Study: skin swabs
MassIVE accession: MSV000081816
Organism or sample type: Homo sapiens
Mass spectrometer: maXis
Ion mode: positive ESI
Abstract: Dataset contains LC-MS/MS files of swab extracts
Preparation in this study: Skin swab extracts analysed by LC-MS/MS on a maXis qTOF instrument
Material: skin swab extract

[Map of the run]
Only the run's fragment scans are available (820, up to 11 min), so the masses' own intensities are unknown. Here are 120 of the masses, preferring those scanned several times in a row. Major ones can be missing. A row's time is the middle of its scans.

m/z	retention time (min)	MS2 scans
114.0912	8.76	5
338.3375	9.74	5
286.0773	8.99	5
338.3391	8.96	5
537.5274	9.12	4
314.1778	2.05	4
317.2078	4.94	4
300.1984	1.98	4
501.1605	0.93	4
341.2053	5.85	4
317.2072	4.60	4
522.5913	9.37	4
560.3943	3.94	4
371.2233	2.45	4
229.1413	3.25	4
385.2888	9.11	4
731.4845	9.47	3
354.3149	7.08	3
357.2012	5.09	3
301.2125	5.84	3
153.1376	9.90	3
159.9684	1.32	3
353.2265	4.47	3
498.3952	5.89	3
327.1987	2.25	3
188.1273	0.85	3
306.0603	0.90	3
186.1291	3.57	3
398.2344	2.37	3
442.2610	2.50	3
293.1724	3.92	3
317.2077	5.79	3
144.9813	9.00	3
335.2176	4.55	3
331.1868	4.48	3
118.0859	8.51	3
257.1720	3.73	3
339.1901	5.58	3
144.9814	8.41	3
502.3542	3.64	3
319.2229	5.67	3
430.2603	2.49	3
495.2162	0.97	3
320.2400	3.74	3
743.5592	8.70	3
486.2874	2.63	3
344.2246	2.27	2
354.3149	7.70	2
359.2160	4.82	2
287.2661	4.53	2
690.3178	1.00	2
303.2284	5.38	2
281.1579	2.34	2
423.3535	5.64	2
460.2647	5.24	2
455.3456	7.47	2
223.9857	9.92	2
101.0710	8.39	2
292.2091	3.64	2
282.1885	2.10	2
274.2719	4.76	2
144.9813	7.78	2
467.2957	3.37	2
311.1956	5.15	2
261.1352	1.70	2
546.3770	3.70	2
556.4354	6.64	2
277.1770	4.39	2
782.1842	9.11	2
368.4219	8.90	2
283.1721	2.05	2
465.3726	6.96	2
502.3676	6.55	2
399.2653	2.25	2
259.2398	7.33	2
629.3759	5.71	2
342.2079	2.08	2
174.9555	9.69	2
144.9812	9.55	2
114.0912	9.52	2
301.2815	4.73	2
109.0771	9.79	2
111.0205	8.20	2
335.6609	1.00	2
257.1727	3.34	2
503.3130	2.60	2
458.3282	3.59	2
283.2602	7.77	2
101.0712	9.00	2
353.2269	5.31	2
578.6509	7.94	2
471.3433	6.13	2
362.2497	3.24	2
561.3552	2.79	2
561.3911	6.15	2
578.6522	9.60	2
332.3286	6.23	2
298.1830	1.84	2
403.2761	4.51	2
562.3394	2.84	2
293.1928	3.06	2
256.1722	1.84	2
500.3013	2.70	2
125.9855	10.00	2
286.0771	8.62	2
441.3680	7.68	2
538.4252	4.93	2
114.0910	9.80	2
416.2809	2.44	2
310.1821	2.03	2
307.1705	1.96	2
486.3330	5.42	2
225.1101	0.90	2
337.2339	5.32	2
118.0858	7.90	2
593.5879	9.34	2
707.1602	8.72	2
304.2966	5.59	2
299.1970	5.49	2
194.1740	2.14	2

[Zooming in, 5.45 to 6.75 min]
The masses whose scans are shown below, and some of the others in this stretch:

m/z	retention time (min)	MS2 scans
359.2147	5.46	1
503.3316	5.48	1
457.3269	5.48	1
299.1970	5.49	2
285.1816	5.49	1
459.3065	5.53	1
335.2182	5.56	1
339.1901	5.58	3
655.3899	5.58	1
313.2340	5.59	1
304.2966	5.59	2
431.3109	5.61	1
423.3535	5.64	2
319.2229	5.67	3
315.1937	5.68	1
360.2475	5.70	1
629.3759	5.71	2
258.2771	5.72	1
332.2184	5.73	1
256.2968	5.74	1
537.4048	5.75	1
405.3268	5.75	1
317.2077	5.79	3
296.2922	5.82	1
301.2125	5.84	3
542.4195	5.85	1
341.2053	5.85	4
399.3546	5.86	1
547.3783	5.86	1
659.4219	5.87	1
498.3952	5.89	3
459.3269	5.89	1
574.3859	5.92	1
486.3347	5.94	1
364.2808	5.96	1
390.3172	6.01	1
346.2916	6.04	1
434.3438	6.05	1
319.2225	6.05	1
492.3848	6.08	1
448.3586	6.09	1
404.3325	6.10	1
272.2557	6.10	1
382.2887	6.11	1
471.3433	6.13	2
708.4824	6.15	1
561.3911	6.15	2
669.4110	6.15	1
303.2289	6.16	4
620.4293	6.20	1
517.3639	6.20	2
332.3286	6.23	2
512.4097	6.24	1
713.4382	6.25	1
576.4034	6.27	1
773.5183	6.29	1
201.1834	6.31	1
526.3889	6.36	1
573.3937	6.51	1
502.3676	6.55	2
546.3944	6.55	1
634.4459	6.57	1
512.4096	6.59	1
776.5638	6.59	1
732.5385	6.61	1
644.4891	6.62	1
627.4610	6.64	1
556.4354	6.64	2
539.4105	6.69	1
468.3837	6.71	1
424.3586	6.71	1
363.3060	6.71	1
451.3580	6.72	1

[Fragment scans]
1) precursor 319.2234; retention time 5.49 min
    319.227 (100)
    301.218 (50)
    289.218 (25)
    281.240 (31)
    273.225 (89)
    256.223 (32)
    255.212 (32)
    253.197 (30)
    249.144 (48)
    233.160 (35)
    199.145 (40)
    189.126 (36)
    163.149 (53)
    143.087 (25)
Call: Composition C20H31O3+; not identified further. This scan alone may not settle the call.

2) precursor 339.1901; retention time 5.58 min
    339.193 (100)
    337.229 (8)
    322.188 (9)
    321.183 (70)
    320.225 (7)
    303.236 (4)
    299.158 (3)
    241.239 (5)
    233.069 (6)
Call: Likely formula C20H28O3 ([M+Na]+, ion C20H28NaO3+). This scan alone may not settle the call. Confidence 0.82.
Candidates for C20H28O3 [M+Na]+, with the chance of each: CC(C)(O)c1ccc2c(c1)CCC1C(C)(C(=O)O)CCCC21C 0.16 | CC(C)c1ccc2c(c1)C(O)CC1C(C)(C(=O)O)CCCC21C 0.08 | none of these 0.76
Fragment ions: 299.158 C17H24NaO3+ (loss of C3H4) | 321.183 C20H26NaO2+ (loss of H2O) | 339.193 C20H28NaO3+ (precursor)

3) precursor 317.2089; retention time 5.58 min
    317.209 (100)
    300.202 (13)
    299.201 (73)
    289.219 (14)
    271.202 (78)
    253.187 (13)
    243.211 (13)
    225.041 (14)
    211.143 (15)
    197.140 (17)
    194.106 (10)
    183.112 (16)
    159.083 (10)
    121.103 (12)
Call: Likely formula C20H28O3 ([M+H]+, ion C20H29O3+). Confidence 0.79.
Candidates for C20H28O3 [M+H]+, with the chance of each: C=C1C(=O)C23CCC4C(C)(C(=O)O)CCCC4(C)C2CCC1C3 0.14 | none of these 0.86
Fragment ions: 243.211 C18H27+ (loss of C2H2O3) | 271.202 C19H27O+ (loss of CH2O2) | 289.219 C19H29O2+ (loss of CO) | 299.201 C20H27O2+ (loss of H2O) | 317.209 C20H29O3+ (precursor)

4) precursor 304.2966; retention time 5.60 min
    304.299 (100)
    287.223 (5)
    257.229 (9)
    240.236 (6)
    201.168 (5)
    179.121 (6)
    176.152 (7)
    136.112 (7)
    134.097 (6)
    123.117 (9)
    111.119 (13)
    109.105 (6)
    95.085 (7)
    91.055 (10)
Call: Tentative composition C21H38N+. This scan alone may not settle the call.

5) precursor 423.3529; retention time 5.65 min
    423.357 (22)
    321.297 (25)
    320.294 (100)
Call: [M+H]+ of C25H46N2O3; a weak lead is CCCCCC=CCC=CCCCCCCCC(=O)NCCC[N+](C)(C)CC(=O)[O-] or something close to it. This scan alone may not settle the call. Confidence 0.59.
Fragment ions: 320.294 C21H38NO+ | 423.357 C25H47N2O3+ (precursor)

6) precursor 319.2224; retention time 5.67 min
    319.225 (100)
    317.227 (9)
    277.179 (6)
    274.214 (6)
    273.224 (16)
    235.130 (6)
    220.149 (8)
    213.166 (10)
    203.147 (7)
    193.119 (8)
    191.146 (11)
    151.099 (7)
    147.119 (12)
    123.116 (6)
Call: Tentative composition C20H31O3+. This scan alone may not settle the call.

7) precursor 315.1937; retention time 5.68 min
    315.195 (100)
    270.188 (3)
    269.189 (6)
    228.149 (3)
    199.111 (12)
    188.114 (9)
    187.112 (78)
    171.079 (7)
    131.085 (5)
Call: Level 2: 1,4a-dimethyl-9-oxo-7-propan-2-yl-3,4,10,10a-tetrahydro-2H-phenanthrene-1-carboxylic acid | C20H26O3 | [M+H]+ | CC(C)c1ccc2c(c1)C(=O)CC1C(C)(C(=O)O)CCCC21C. Compound class: Lipids and lipid-like molecules > Prenol lipids.
Fragment ions: 131.085 C10H11+ | 171.079 C12H11O+ | 187.112 C13H15O+ | 199.111 C14H15O+ | 269.189 C19H25O+ (loss of CH2O2) | 315.195 C20H27O3+ (precursor)

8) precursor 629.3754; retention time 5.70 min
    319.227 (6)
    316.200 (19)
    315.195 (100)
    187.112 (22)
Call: Appears at about the same time as scan 7, and together they fit one molecule, C20H26O3, as [M+H]+ there and [2M+H]+ here. The ion is then C40H53O6+.
Fragment ions: 187.112 C13H15O+ | 315.195 C20H27O3+ | 319.227 C20H31O3+

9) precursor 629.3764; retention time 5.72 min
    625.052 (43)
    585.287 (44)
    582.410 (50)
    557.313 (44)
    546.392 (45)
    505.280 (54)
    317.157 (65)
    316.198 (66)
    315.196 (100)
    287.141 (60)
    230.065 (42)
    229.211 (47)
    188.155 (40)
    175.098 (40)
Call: Appears at about the same time as scan 7, and the two masses fit one molecule, C20H26O3, as [M+H]+ there and [2M+H]+ here. The ion is then C40H53O6+.

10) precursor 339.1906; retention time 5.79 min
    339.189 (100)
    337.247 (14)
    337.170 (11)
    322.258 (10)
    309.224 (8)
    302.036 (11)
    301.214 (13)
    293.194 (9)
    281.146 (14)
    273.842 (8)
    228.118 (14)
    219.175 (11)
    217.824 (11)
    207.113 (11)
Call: Composition C20H28NaO3+; not identified further. This ion alone may not settle the call.

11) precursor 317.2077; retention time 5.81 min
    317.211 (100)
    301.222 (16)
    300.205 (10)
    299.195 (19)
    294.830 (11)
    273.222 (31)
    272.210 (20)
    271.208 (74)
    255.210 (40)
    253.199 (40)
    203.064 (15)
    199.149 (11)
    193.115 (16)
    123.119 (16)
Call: Composition C20H29O3+; not identified further. This scan alone may not settle the call.

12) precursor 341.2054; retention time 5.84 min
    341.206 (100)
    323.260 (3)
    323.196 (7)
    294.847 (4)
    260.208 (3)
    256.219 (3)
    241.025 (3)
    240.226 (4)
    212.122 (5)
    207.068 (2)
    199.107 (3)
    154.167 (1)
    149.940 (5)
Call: Tentative composition C20H30NaO3+. This scan alone may not settle the call.

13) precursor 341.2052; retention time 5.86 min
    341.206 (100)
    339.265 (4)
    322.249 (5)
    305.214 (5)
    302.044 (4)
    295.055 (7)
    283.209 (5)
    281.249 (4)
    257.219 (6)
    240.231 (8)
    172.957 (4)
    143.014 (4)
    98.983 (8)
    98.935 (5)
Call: Tentative composition C20H30NaO3+. This scan alone may not settle the call.

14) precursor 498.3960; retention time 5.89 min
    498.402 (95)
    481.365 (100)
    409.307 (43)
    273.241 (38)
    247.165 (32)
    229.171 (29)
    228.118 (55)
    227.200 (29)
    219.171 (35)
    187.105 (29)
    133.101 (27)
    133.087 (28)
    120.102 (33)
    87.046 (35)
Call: Mass differences fit NH3 to 481.365. By mass alone: 120.102 C5H14NO2+, 87.046 C4H7O2+.

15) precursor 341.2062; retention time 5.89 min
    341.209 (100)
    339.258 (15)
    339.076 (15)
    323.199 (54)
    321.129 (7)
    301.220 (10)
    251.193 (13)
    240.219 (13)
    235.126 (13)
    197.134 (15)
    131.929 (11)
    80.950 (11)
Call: Composition C20H30NaO3+; not identified further. This ion alone may not settle the call.

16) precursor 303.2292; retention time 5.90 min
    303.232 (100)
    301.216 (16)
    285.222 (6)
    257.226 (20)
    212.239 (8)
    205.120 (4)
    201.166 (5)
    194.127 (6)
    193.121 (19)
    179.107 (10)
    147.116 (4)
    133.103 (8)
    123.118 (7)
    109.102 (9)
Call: Composition C20H31O2+; not identified further. This scan alone may not settle the call. Confidence 0.94.
Candidates for C20H30O2 [M+H]+, with the chance of each: C=CC1(C)C=C2CCC3C(C)(C(=O)O)CCCC3(C)C2CC1 0.07 | (5xi,9xi,13alpha)-Pimara-7,15-dien-18-oic acid, C=CC1(C)CCC2C(=CCC3C(C)(C(=O)O)CCCC23C)C1 0.03 | none of these 0.90
Fragment ions: 109.102 C8H13+ | 123.118 C9H15+ | 133.103 C10H13+ | 147.116 C11H15+ | 179.107 C11H15O2+ | 193.121 C12H17O2+ | 201.166 C15H21+ | 205.120 C13H17O2+ (loss of C7H14) | 257.226 C19H29+ (loss of CH2O2) | 285.222 C20H29O+ (loss of H2O) | 303.232 C20H31O2+ (precursor)

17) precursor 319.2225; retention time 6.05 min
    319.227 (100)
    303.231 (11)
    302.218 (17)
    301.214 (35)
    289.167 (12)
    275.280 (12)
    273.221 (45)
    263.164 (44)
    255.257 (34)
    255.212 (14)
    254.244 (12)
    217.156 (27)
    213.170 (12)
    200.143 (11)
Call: Tentative composition C20H31O3+. This scan alone may not settle the call.

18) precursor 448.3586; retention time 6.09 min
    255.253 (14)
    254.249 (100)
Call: Ranked ion formulas (unconfirmed): C31H46NO+, score 0.57. If right, neutral C31H45NO, [M+H]+.

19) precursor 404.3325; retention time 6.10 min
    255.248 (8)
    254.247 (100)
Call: Likely formula C22H45NO5 ([M+H]+, ion C22H46NO5+). This scan alone may not settle the call. Confidence 0.77.
Candidates for C22H45NO5 [M+H]+, with the chance of each: CCCCCCCCCCCCCC(=O)NCCOCCOCCOCCO (in silico) 0.15 | none of these 0.85
Fragment ions: 254.247 C16H32NO+

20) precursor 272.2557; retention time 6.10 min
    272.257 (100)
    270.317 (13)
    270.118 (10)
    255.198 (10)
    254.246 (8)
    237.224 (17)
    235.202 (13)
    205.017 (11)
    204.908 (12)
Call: Tentative composition C16H34NO2+. This scan alone may not settle the call.

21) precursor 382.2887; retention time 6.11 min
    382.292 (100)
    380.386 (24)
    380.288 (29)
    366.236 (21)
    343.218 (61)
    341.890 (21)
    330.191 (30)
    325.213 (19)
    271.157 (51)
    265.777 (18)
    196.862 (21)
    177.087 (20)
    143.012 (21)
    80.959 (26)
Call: Tentative composition C20H41NNaO4+. This ion alone may not settle the call. Much of the strong signal is not assigned to this ion.

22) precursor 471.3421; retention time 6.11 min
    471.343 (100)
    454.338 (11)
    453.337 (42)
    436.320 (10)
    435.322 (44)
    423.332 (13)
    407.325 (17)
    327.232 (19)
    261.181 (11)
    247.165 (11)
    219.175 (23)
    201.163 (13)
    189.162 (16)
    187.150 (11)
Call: Tentative composition C30H47O4+. Confidence 0.73. Likely class: Prenol lipids.
Fragment ions: 187.150 C14H19+ | 189.162 C14H21+ | 201.163 C15H21+ | 219.175 C15H23O+ | 327.232 C22H31O2+ | 435.322 C30H43O2+ (loss of 2 H2O) | 453.337 C30H45O3+ (loss of H2O) | 471.343 C30H47O4+ (precursor)

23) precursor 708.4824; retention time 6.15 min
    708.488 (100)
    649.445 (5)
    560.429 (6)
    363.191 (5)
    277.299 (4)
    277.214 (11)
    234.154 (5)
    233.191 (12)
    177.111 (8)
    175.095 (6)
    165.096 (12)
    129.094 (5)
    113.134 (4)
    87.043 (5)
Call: By mass alone: 113.134 C8H17+, 87.043 C4H7O2+.

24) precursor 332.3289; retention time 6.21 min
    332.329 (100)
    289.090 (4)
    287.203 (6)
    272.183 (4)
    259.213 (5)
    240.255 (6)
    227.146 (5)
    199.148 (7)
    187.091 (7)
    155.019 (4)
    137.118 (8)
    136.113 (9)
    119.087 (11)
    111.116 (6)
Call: Composition C23H42N+; not identified further. This scan alone may not settle the call.

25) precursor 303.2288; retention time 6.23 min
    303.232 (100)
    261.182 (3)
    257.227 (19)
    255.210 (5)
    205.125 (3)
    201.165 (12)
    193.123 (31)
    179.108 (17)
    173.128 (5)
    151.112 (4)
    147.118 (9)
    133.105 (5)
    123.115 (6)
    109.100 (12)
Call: Tentative composition C20H31O2+. Confidence 0.80.
Fragment ions: 109.100 C8H13+ | 123.115 C9H15+ | 147.118 C11H15+ | 151.112 C10H15O+ | 179.108 C11H15O2+ | 193.123 C12H17O2+ | 201.165 C15H21+ | 255.210 C19H27+ (loss of CH4O2) | 257.227 C19H29+ (loss of CH2O2) | 261.182 C17H25O2+ (loss of C3H6) | 303.232 C20H31O2+ (precursor)

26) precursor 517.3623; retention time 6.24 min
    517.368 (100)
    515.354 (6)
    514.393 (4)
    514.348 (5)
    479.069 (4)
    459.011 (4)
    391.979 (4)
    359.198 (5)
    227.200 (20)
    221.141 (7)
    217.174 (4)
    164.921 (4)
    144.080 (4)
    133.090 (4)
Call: Unassigned.

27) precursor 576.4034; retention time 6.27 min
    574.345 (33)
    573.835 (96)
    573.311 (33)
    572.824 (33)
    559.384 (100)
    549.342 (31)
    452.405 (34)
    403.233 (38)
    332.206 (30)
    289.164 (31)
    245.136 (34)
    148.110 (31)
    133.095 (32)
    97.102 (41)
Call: By mass alone: 133.095 C5H13N2O2+, 97.102 C7H13+.

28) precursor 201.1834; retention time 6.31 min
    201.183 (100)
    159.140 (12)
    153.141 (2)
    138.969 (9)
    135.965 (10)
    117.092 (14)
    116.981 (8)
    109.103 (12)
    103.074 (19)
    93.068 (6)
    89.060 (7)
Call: Likely formula C12H24O2 ([M+H]+, ion C12H25O2+). Confidence 0.74.
Fragment ions: 93.068 C7H9+ | 103.074 C5H11O2+ (loss of C7H14) | 109.103 C8H13+ | 117.092 C6H13O2+ (loss of C6H12) | 201.183 C12H25O2+ (precursor)

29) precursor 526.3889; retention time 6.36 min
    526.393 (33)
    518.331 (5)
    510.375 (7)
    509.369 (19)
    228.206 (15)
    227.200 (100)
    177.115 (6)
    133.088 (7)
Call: [M+NH4]+ of C26H52O9; a weak lead is CCCCCCCCCCCC(=O)OCCOCCOCCOCCOCCOCCOCCO or something close to it. This scan alone may not settle the call. Confidence 0.62.
Fragment ions: 227.200 C14H27O2+ | 509.369 C26H53O9+ (loss of NH3) | 526.393 C26H56NO9+ (precursor)

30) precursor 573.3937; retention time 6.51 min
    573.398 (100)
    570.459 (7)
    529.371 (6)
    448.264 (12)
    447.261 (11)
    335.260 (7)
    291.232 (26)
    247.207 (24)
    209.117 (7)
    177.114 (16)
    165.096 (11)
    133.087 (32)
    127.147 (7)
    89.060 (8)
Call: Tentative composition C31H57O9+. This scan alone may not settle the call. Confidence 0.74.
Candidates for C31H56O9 [M+H]+, with the chance of each: CCCCCCC(C)(C)c1ccc(OCCOCCOCCOCCOCCOCCOCCOCCO)cc1 0.11 | CCCCCCCCCc1ccc(OCCOCCOCCOCCOCCOCCOCCOCCO)cc1 0.09 | none of these 0.80
Fragment ions: 127.147 C9H19+ | 209.117 C12H17O3+ | 247.207 C17H27O+ | 291.232 C19H31O2+ | 335.260 C21H35O3+ | 447.261 C22H39O9+ | 529.371 C29H53O8+ (loss of C2H4O) | 573.398 C31H57O9+ (precursor)

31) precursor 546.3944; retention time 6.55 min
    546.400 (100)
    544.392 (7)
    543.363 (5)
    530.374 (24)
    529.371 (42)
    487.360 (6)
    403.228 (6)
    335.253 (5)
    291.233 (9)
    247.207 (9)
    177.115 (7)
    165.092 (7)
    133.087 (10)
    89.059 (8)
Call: Likely formula C29H52O8 ([M+NH4]+, ion C29H56NO8+). Confidence 0.91. Likely class: Benzene and substituted derivatives. This scan alone may not settle the call.
Candidates for C29H52O8 [M+NH4]+, with the chance of each: CCCCCCC(C)(C)c1ccc(OCCOCCOCCOCCOCCOCCOCCO)cc1 0.37 | CCCCCCCCCc1ccc(OCCOCCOCCOCCOCCOCCOCCO)cc1 0.08 | CCCCCC(C)(CC)c1ccc(OCCOCCOCCOCCOCCOCCOCCO)cc1 0.03 | none of these 0.52
Fragment ions: 165.092 C10H13O2+ | 247.207 C17H27O+ | 291.233 C19H31O2+ | 403.228 C20H35O8+ | 487.360 C27H51O7+ (loss of C2H5NO) | 529.371 C29H53O8+ (loss of NH3)

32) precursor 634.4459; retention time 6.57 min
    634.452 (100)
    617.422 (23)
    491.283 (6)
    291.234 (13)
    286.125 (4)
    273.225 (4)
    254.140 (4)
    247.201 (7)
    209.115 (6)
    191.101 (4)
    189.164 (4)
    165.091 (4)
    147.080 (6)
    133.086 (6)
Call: Tentatively Nonoxynol-9, CCCCCCCCCc1ccc(OCCOCCOCCOCCOCCOCCOCCOCCOCCO)cc1 (C33H60O10, [M+NH4]+). This scan alone may not settle the call. Confidence 0.54.
Candidates for C33H60O10 [M+NH4]+, with the chance of each: Nonoxynol-9, CCCCCCCCCc1ccc(OCCOCCOCCOCCOCCOCCOCCOCCOCCO)cc1 0.54 | none of these 0.46
Fragment ions: 133.086 C6H13O3+ | 147.080 C10H11O+ | 165.091 C10H13O2+ | 189.164 C14H21+ | 209.115 C12H17O3+ | 254.140 C13H20NO4+ | 291.234 C19H31O2+ | 491.283 C24H43O10+ | 617.422 C33H61O10+ (loss of NH3) | 634.452 C33H64NO10+ (precursor)

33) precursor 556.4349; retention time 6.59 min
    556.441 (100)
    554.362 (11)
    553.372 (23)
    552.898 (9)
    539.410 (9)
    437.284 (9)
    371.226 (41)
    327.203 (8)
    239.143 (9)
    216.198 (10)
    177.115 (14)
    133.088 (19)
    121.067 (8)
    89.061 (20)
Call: Tentative composition C28H62NO9+. This scan alone may not settle the call.

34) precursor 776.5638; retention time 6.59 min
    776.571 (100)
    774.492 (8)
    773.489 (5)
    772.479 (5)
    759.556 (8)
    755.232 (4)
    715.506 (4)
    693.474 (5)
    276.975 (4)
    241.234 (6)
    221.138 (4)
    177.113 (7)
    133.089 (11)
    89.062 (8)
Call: Tentative composition C38H82NO14+. This scan alone may not settle the call.

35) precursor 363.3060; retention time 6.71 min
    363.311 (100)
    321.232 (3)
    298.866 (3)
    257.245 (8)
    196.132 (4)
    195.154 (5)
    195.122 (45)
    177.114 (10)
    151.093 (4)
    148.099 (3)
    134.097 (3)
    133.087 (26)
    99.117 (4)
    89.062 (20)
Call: Likely formula C20H42O5 ([M+H]+, ion C20H43O5+). Confidence 0.94. Likely class: Organooxygen compounds.
Fragment ions: 99.117 C7H15+ | 195.122 C8H19O5+ | 257.245 C16H33O2+ | 363.311 C20H43O5+ (precursor)

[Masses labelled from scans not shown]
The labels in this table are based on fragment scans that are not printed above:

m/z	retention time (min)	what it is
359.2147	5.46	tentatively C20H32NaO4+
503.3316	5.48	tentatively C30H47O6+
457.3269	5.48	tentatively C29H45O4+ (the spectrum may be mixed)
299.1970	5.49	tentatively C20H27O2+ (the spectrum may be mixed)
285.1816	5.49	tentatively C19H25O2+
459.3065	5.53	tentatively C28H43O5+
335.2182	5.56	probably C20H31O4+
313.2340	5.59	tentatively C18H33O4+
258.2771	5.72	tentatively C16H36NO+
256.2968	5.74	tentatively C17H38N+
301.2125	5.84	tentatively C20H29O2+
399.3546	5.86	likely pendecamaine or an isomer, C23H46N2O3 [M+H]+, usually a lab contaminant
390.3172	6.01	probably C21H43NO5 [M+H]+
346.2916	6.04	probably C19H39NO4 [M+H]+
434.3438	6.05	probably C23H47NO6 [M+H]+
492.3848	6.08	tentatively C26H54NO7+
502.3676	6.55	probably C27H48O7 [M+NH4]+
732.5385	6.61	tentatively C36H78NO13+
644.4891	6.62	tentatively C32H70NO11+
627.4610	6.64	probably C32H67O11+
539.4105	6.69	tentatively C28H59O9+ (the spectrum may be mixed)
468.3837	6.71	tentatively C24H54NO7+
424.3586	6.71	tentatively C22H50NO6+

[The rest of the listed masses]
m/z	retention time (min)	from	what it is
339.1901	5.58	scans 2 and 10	probably C20H28O3 [M+Na]+
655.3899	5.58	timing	probably [2M+Na]+ of the molecule that gives 339.1901 (C20H28O3)
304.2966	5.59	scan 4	tentatively C21H38N+
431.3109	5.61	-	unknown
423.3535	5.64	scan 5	tentatively CCCCCC=CCC=CCCCCCCCC(=O)NCCC[N+](C)(C)CC(=O)[O-] or an isomer, C25H46N2O3 [M+H]+
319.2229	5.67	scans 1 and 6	probably C20H31O3+
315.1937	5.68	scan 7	putatively 1,4a-dimethyl-9-oxo-7-propan-2-yl-3,4,10,10a-tetrahydro-2H-phenanthrene-1-carboxylic acid, C20H26O3 [M+H]+
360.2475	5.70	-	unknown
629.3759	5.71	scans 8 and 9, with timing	probably [2M+H]+ of the molecule that gives 315.1937 (C20H26O3)
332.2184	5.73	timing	probably [M+NH4]+ of the molecule that gives 315.1937 (C20H26O3)
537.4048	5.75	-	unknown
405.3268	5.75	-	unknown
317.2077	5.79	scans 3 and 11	probably C20H28O3 [M+H]+
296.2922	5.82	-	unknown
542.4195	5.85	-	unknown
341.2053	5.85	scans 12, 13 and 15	tentatively C20H30NaO3+
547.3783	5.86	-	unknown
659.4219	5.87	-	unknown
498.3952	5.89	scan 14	unknown
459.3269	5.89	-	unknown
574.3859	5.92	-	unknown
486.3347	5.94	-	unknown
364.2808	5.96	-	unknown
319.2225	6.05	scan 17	tentatively C20H31O3+
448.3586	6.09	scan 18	unknown
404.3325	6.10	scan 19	probably C22H45NO5 [M+H]+
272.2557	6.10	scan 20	tentatively C16H34NO2+
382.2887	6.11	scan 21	tentatively C20H41NNaO4+ (the spectrum may be mixed)
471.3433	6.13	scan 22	tentatively C30H47O4+
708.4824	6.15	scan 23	unknown
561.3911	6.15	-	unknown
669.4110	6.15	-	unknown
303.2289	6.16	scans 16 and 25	probably C20H31O2+
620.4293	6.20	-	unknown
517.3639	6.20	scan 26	unknown
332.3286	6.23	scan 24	probably C23H42N+
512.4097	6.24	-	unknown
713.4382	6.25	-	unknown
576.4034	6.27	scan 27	unknown
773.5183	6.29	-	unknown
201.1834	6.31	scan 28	probably C12H24O2 [M+H]+
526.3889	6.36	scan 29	tentatively CCCCCCCCCCCC(=O)OCCOCCOCCOCCOCCOCCOCCO or an isomer, C26H52O9 [M+NH4]+, usually a lab contaminant
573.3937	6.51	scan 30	tentatively C31H57O9+
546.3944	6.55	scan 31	probably C29H52O8 [M+NH4]+
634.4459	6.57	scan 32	tentatively Nonoxynol-9, C33H60O10 [M+NH4]+, usually a lab contaminant
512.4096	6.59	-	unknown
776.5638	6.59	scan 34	tentatively C38H82NO14+
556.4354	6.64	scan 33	tentatively C28H62NO9+
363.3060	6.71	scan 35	probably C20H42O5 [M+H]+
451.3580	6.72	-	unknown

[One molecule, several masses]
- At 5.58 min, 2 masses probably come from one molecule, C20H28O3: 339.1901 [M+Na]+ and 655.3899 [2M+Na]+.
- At 5.68 min, 3 masses probably come from one molecule, putatively 1,4a-dimethyl-9-oxo-7-propan-2-yl-3,4,10,10a-tetrahydro-2H-phenanthrene-1-carboxylic acid (C20H26O3): 315.1937 [M+H]+, 332.2184 [M+NH4]+ and 629.3759 [2M+H]+.